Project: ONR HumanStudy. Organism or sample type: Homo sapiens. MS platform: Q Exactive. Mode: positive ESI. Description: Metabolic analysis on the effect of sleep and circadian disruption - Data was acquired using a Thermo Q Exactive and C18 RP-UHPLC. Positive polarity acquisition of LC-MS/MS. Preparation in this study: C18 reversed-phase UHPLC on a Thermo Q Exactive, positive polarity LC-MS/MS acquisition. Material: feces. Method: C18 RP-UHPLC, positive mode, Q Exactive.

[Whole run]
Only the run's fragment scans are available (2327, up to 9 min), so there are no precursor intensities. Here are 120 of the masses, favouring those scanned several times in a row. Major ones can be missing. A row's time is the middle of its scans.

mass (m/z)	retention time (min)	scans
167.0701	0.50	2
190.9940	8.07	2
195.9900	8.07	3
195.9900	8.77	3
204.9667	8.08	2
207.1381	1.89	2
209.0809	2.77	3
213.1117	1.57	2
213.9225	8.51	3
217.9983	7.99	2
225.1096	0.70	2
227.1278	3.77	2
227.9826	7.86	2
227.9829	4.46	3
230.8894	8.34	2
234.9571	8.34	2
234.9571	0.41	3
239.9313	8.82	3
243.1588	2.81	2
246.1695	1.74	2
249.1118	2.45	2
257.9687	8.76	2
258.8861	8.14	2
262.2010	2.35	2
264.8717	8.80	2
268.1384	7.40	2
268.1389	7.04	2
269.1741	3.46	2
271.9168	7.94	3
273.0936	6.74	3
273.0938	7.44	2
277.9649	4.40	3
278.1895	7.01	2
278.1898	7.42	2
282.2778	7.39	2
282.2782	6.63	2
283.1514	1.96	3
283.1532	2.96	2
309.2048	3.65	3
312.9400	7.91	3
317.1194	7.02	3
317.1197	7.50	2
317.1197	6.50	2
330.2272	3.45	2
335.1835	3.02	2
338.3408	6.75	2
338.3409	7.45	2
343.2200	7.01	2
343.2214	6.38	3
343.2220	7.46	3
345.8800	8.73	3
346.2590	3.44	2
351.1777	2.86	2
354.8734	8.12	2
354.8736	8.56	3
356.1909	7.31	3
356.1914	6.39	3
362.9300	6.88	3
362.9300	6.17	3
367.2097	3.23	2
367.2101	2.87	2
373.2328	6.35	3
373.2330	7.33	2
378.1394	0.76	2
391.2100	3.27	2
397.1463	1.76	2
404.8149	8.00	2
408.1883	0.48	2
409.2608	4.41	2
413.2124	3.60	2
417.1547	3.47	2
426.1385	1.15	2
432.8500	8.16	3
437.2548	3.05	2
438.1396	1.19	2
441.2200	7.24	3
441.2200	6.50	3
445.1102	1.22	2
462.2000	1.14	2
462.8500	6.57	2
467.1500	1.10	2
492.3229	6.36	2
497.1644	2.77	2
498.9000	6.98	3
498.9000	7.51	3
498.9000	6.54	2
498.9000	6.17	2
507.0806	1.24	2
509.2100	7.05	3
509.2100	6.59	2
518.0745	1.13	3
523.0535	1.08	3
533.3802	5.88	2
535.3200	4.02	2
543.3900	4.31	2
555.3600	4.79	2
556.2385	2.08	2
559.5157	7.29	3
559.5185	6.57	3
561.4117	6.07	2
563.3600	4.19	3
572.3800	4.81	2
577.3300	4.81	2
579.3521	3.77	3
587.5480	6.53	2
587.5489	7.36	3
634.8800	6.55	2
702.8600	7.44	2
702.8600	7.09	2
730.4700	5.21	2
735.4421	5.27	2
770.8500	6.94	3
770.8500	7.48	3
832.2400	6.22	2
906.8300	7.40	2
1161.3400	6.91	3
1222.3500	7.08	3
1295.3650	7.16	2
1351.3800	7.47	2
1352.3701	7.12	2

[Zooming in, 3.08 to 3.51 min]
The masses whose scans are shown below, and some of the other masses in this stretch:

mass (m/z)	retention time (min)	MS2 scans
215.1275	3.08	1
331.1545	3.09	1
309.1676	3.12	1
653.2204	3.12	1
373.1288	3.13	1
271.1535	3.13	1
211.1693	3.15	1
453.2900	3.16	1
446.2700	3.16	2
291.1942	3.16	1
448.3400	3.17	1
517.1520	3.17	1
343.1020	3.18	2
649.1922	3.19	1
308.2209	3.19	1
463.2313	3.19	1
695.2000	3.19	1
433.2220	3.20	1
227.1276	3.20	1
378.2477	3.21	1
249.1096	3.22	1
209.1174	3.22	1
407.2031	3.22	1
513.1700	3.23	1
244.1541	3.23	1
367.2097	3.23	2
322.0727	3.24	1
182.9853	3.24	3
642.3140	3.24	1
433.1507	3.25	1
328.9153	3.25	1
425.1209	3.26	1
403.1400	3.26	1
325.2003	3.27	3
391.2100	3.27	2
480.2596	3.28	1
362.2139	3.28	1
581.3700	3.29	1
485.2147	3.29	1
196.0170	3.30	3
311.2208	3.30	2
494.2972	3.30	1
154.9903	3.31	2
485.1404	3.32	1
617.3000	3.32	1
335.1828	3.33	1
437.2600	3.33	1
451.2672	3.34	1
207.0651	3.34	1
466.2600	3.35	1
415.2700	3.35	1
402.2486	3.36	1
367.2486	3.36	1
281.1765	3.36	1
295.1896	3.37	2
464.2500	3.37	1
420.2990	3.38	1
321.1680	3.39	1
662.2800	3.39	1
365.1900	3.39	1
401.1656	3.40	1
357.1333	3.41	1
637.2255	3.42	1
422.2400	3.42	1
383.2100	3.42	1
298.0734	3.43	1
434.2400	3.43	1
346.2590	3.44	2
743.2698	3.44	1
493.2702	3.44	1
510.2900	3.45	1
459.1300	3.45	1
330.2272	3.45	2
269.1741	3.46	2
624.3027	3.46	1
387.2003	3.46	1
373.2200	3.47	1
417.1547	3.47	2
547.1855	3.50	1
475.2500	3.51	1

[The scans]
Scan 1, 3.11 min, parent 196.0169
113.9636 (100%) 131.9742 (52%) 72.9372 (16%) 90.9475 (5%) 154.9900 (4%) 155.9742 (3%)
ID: Likely inorganic or metal-containing ion. Estimated probability 0.80.

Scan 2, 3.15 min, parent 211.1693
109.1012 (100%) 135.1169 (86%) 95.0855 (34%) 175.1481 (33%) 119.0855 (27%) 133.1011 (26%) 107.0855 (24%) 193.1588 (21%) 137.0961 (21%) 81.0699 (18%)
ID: Likely formula C13H22O2 ([M+H]+, ion C13H23O2+). Estimated probability 0.83.
Peaks: 81.0699: C6H9+; 95.0855: C7H11+; 107.0855: C8H11+; 109.1012: C8H13+; 133.1011: C10H13+; 135.1169: C10H15+ (C3H8O2 lost); 137.0961: C9H13O+ (C4H10O lost); 175.1481: C13H19+ (2 H2O lost); 193.1588: C13H21O+ (H2O lost)

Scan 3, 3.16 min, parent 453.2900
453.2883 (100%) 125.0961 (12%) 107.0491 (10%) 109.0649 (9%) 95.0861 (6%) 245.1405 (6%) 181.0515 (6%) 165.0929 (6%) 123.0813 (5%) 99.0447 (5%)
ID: Fragments with one fitting formula: 95.0861 C7H11+.

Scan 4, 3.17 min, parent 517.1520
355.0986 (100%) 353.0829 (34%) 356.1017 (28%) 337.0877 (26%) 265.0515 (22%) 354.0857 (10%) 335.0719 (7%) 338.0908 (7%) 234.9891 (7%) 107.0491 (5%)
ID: Mass differences fit C6H10O5 to 355.0986, C6H12O6 to 337.0877.

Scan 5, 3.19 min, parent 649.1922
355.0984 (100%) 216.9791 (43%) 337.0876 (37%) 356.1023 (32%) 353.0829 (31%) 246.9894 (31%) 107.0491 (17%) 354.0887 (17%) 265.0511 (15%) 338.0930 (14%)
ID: Ranked ion formulas (unconfirmed): C35H37O8S2+, score 0.15.

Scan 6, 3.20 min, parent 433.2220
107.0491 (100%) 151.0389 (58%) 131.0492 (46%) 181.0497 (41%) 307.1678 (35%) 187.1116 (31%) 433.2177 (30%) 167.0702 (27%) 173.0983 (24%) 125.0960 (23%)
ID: Likely formula C24H32O7 ([M+H]+, ion C24H33O7+). Estimated probability 0.77.
Peaks: 107.0491: C7H7O+; 131.0492: C9H7O+; 151.0389: C8H7O3+; 167.0702: C9H11O3+; 181.0497: C9H9O4+; 187.1116: C13H15O+; 307.1678: C21H23O2+; 433.2177: C24H33O7+ (precursor)

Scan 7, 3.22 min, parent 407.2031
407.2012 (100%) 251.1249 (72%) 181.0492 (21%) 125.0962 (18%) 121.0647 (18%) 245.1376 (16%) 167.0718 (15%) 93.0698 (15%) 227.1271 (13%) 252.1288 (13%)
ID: Likely formula C20H32O7 ([M+Na]+, ion C20H32NaO7+). A better scan would help confirm this. Estimated probability 0.73.
Peaks: 93.0698: C7H9+; 121.0647: C8H9O+; 167.0718: C9H11O3+; 181.0492: C9H9O4+; 251.1249: C12H20NaO4+; 407.2012: C20H32NaO7+ (precursor)

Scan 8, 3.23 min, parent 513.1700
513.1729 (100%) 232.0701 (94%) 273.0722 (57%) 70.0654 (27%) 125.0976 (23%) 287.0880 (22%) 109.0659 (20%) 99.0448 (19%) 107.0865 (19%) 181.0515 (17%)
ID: Likely metal adduct ion. Estimated probability 0.50.

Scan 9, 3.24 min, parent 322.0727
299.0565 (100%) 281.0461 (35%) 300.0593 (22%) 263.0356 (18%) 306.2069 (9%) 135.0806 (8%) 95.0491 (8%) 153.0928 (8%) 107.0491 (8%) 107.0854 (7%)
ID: No annotation.

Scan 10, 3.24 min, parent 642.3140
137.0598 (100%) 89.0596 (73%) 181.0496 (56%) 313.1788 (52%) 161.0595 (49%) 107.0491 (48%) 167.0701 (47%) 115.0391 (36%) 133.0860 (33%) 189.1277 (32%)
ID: Fragments with one fitting formula: 115.0391 C5H7O3+, 89.0596 C4H9O2+. Commonly read as 89.0596 (polyethylene glycol unit), though other structures fit. Ranked ion formulas (unconfirmed): C31H48NO13+, score 0.10.

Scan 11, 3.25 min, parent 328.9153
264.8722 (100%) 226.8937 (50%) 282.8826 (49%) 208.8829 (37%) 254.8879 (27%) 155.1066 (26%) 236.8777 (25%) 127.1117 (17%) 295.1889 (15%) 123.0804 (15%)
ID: Likely inorganic or metal-containing ion. A better scan would help confirm this. Estimated probability 0.76.

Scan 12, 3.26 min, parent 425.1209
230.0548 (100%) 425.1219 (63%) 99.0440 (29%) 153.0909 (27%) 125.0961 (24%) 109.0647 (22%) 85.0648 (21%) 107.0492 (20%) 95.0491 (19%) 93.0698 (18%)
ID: Ion formula probably C21H22NaO8+. This ion alone may not settle the call. Estimated probability 0.59.
Peaks: 85.0648: C5H9O+; 93.0698: C7H9+; 95.0491: C6H7O+; 99.0440: C5H7O2+; 107.0492: C7H7O+; 109.0647: C7H9O+; 153.0909: C9H13O2+; 425.1219: C21H22NaO8+ (precursor)

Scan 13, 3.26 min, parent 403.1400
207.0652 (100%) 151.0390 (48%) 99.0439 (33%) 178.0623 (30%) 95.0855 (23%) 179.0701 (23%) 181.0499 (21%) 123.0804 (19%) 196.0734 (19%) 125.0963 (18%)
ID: Fragments with one fitting formula: 95.0855 C7H11+. Ranked ion formulas (unconfirmed): C21H23O8+, score 0.44.

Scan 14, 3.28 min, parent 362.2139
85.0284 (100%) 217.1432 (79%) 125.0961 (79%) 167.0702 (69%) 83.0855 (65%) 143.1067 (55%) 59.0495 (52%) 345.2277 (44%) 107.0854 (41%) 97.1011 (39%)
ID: Fragments with one fitting formula: 97.1011 C7H13+, 85.0284 C4H5O2+, 83.0855 C6H11+, 59.0495 C3H7O+. Ranked ion formulas (unconfirmed): C17H32NO7+, score 0.13.

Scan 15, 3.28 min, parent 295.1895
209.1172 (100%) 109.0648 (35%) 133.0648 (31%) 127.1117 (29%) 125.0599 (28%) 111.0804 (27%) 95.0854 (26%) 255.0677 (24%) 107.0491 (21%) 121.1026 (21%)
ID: Likely formula C17H26O4 ([M+H]+, ion C17H27O4+). Estimated probability 0.87.
Peaks: 95.0854: C7H11+; 107.0491: C7H7O+; 109.0648: C7H9O+; 111.0804: C7H11O+; 121.1026: C9H13+; 125.0599: C7H9O2+; 127.1117: C8H15O+; 133.0648: C9H9O+; 209.1172: C12H17O3+ (C5H10O lost)

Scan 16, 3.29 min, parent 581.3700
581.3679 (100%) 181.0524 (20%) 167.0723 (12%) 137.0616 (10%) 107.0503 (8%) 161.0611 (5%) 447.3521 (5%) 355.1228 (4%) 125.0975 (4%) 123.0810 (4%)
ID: Unassigned.

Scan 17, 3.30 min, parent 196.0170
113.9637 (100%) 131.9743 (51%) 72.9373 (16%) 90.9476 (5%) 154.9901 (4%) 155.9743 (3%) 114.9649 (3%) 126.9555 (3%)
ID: Likely inorganic or metal-containing ion. Estimated probability 0.80.

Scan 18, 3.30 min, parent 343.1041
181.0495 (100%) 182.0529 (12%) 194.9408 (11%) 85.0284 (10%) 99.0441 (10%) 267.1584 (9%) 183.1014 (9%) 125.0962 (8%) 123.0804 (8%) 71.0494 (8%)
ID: Mass differences fit C6H10O5 to 181.0495. Fragments with one fitting formula: 85.0284 C4H5O2+.

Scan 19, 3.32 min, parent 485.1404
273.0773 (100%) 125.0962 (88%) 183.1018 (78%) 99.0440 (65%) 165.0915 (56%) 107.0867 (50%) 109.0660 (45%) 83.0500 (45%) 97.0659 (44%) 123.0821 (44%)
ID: Ion formula probably C23H26NaO10+. This ion alone may not settle the call. Estimated probability 0.85.
Peaks: 83.0500: C5H7O+; 97.0659: C6H9O+; 99.0440: C5H7O2+; 107.0867: C8H11+; 109.0660: C7H9O+; 165.0915: C10H13O2+; 183.1018: C10H15O3+; 273.0773: C15H13O5+

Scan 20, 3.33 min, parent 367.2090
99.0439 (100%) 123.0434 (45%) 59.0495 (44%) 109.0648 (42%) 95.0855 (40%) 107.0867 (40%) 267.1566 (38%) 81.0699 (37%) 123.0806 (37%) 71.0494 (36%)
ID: Likely formula C20H30O6 ([M+H]+, ion C20H31O6+). Estimated probability 0.80.
Peaks: 59.0495: C3H7O+; 71.0494: C4H7O+; 81.0699: C6H9+; 95.0855: C7H11+; 99.0439: C5H7O2+; 107.0867: C8H11+; 109.0648: C7H9O+; 123.0434: C7H7O2+; 267.1566: C15H23O4+

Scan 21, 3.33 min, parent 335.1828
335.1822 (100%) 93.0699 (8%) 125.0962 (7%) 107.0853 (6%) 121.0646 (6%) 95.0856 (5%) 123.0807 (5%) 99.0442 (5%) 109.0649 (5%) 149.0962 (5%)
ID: Likely formula C17H28O5 ([M+Na]+, ion C17H28NaO5+). A better scan would help confirm this. Estimated probability 0.74.
Peaks: 93.0699: C7H9+; 95.0856: C7H11+; 99.0442: C5H7O2+; 107.0853: C8H11+; 109.0649: C7H9O+; 121.0646: C8H9O+; 149.0962: C10H13O+; 335.1822: C17H28NaO5+ (precursor)

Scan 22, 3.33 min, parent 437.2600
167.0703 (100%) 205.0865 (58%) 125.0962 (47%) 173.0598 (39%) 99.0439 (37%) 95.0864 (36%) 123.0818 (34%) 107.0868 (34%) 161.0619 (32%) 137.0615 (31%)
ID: Fragments with one fitting formula: 107.0868 C8H11+, 95.0864 C7H11+.

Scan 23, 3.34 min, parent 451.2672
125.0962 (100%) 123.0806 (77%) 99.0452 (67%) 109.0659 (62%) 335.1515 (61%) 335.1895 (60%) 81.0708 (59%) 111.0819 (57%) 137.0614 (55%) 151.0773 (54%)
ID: Fragments with one fitting formula: 111.0819 C7H11O+, 109.0659 C7H9O+, 99.0452 C5H7O2+, 81.0708 C6H9+.

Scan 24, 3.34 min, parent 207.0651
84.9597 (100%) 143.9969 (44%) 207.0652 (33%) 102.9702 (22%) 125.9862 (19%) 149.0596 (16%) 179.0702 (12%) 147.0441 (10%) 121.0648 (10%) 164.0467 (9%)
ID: Ion formula probably C11H11O4+. Some main peaks are unassigned, so the spectrum may be mixed.

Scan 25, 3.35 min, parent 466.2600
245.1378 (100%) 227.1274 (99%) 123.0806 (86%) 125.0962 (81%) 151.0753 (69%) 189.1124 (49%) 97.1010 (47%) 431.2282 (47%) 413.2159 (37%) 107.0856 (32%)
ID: Fragments with one fitting formula: 107.0856 C8H11+, 97.1010 C7H13+.

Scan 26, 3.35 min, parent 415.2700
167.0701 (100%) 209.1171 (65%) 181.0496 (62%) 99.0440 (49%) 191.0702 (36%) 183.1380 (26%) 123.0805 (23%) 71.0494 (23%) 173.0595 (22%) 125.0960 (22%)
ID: No annotation.

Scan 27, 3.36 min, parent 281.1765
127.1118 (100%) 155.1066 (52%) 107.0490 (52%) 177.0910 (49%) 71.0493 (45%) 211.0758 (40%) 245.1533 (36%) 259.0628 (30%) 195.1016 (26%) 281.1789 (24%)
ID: Composition C16H25O4+; not identified further. A better scan would help confirm this. Estimated probability 0.91.
Peaks: 71.0493: C4H7O+; 107.0490: C7H7O+; 127.1118: C8H15O+; 155.1066: C9H15O2+; 177.0910: C11H13O2+; 195.1016: C11H15O3+ (C5H10O lost); 245.1533: C16H21O2+ (2 H2O lost)

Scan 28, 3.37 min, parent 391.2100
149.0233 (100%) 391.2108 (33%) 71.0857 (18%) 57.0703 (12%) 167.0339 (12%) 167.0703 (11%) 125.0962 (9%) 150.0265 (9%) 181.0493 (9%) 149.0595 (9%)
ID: Ion formula probably C20H32NaO6+. Estimated probability 0.67.
Peaks: 57.0703: C4H9+; 71.0857: C5H11+; 149.0233: C8H5O3+; 149.0595: C9H9O2+; 167.0339: C8H7O4+; 167.0703: C9H11O3+; 181.0493: C9H9O4+; 391.2108: C20H32NaO6+ (precursor)

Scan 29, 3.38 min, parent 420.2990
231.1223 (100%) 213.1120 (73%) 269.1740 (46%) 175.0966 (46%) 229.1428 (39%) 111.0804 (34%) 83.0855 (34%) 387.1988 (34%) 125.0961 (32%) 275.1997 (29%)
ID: Fragments with one fitting formula: 83.0855 C6H11+.

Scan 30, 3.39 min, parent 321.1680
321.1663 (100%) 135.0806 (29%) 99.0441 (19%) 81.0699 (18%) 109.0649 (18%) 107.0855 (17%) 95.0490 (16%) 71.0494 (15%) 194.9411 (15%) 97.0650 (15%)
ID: Ion formula probably C16H26NaO5+. A better scan would help confirm this. Estimated probability 0.80.
Peaks: 71.0494: C4H7O+; 81.0699: C6H9+; 95.0490: C6H7O+; 97.0650: C6H9O+; 99.0441: C5H7O2+; 107.0855: C8H11+; 109.0649: C7H9O+; 135.0806: C9H11O+; 321.1663: C16H26NaO5+ (precursor)

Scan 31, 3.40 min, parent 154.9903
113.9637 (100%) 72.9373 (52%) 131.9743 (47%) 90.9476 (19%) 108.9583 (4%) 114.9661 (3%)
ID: Likely inorganic or metal-containing ion. Estimated probability 0.80.

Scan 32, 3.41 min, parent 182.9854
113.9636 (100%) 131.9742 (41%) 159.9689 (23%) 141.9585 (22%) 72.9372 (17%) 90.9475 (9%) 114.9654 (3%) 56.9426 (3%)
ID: Likely inorganic or metal-containing ion. Estimated probability 0.80.

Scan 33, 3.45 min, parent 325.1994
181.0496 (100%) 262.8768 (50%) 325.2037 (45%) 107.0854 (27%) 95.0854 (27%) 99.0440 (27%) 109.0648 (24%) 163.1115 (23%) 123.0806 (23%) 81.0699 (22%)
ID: Ion formula probably C18H29O5+. Estimated probability 0.57.
Peaks: 81.0699: C6H9+; 95.0854: C7H11+; 99.0440: C5H7O2+; 107.0854: C8H11+; 109.0648: C7H9O+; 163.1115: C11H15O+; 181.0496: C9H9O4+; 325.2037: C18H29O5+ (precursor)
Possible structures for C18H28O5 [M+H]+ (probability): Hymeglusin, CC(=CC(=O)O)C=C(C)CC(C)CCCCC1OC(=O)C1CO: 0.14; not listed: 0.86

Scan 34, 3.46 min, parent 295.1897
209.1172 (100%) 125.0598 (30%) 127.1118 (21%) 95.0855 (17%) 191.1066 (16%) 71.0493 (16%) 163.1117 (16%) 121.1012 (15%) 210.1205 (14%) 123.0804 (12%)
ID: Likely formula C17H26O4 ([M+H]+, ion C17H27O4+). Estimated probability 0.88.
Peaks: 71.0493: C4H7O+; 95.0855: C7H11+; 121.1012: C9H13+; 125.0598: C7H9O2+; 127.1118: C8H15O+; 163.1117: C11H15O+; 191.1066: C12H15O2+; 209.1172: C12H17O3+ (C5H10O lost)

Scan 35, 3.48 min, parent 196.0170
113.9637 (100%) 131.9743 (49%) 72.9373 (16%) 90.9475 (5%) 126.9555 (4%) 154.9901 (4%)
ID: Likely inorganic or metal-containing ion. Estimated probability 0.80.

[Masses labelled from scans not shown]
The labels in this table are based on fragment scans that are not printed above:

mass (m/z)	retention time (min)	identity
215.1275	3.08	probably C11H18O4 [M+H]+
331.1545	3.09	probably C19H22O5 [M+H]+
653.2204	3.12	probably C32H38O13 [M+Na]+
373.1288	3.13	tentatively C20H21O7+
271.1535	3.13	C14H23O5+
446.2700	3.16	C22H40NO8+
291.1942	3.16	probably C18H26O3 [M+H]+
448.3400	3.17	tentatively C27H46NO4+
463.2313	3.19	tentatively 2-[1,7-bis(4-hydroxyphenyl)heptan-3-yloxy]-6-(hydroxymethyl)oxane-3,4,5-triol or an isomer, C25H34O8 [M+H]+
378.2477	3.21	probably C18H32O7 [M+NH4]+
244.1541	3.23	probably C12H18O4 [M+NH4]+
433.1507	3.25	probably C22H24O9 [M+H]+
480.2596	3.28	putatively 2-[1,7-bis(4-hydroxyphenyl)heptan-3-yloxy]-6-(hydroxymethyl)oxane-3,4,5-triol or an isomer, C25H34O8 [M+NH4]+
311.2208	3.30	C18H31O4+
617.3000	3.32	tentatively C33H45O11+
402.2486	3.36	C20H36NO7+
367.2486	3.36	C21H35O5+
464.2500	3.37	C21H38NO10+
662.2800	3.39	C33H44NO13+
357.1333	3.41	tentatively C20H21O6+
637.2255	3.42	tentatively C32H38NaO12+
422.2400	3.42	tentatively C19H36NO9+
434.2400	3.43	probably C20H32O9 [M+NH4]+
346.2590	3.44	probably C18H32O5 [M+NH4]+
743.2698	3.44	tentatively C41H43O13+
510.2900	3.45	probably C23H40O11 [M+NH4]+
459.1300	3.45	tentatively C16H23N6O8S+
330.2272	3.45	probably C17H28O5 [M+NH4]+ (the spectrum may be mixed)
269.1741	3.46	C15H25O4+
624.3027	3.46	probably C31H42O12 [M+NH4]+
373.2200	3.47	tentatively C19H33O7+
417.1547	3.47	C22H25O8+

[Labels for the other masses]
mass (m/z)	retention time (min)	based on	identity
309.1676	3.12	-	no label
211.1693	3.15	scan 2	probably C13H22O2 [M+H]+
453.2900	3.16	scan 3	no label
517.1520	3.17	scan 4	no label
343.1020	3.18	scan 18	no label
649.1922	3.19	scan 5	no label
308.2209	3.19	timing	probably [M+NH4]+ of the molecule that gives 291.1942 (C18H26O3)
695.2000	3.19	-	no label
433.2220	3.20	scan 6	probably C24H32O7 [M+H]+
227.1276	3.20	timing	probably [M+H]+ of the molecule that gives 244.1541 (C12H18O4)
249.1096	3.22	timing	probably [M+Na]+ of the molecule that gives 244.1541 (C12H18O4)
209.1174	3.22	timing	probably [M+H-H2O]+ of the molecule that gives 244.1541 (C12H18O4)
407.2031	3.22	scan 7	probably C20H32O7 [M+Na]+
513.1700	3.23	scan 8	probably a metal adduct ion
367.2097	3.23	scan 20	probably C20H30O6 [M+H]+
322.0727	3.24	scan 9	no label
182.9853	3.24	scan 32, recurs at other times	probably an inorganic or metal-containing ion (perhaps background, or a peak's tail)
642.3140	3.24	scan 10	no label
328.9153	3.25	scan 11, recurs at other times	probably an inorganic or metal-containing ion (perhaps background, or a peak's tail)
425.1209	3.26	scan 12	tentatively C21H22NaO8+
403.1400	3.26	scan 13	no label
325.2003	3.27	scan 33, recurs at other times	tentatively C18H29O5+ (perhaps background, or a peak's tail)
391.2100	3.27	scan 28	tentatively C20H32NaO6+
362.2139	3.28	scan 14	no label
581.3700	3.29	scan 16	no label
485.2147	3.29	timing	probably [M+Na]+ of the molecule that gives 480.2596 (C25H34O8)
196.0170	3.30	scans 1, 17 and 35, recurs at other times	probably an inorganic or metal-containing ion (perhaps background, or a peak's tail)
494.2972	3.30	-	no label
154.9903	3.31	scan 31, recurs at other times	probably an inorganic or metal-containing ion (perhaps background, or a peak's tail)
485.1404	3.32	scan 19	tentatively C23H26NaO10+
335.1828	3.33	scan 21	probably C17H28O5 [M+Na]+
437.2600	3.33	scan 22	no label
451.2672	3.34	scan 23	no label
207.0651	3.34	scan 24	tentatively C11H11O4+ (the spectrum may be mixed)
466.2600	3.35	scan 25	no label
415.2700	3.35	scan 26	no label
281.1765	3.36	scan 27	probably C16H25O4+
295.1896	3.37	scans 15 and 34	probably C17H26O4 [M+H]+
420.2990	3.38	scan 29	no label
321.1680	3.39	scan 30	tentatively C16H26NaO5+
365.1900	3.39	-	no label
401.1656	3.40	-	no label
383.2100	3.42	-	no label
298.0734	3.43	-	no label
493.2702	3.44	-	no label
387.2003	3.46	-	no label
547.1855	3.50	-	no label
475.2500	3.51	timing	probably [M+H-H2O]+ of the molecule that gives 510.2900 (C23H40O11)

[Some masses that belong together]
- At 3.16 min, 2 masses probably come from one molecule, C18H26O3: 291.1942 [M+H]+ and 308.2209 [M+NH4]+.
- At 3.23 min, 4 masses probably come from one molecule, C12H18O4: 244.1541 [M+NH4]+, 227.1276 [M+H]+, 249.1096 [M+Na]+ and 209.1174 [M+H-H2O]+.
- At 3.28 min, 2 masses probably come from one molecule, putatively 2-[1,7-bis(4-hydroxyphenyl)heptan-3-yloxy]-6-(hydroxymethyl)oxane-3,4,5-triol or an isomer (C25H34O8): 480.2596 [M+NH4]+ and 485.2147 [M+Na]+.
- At 3.45 min, 2 masses probably come from one molecule, C23H40O11: 510.2900 [M+NH4]+ and 475.2500 [M+H-H2O]+.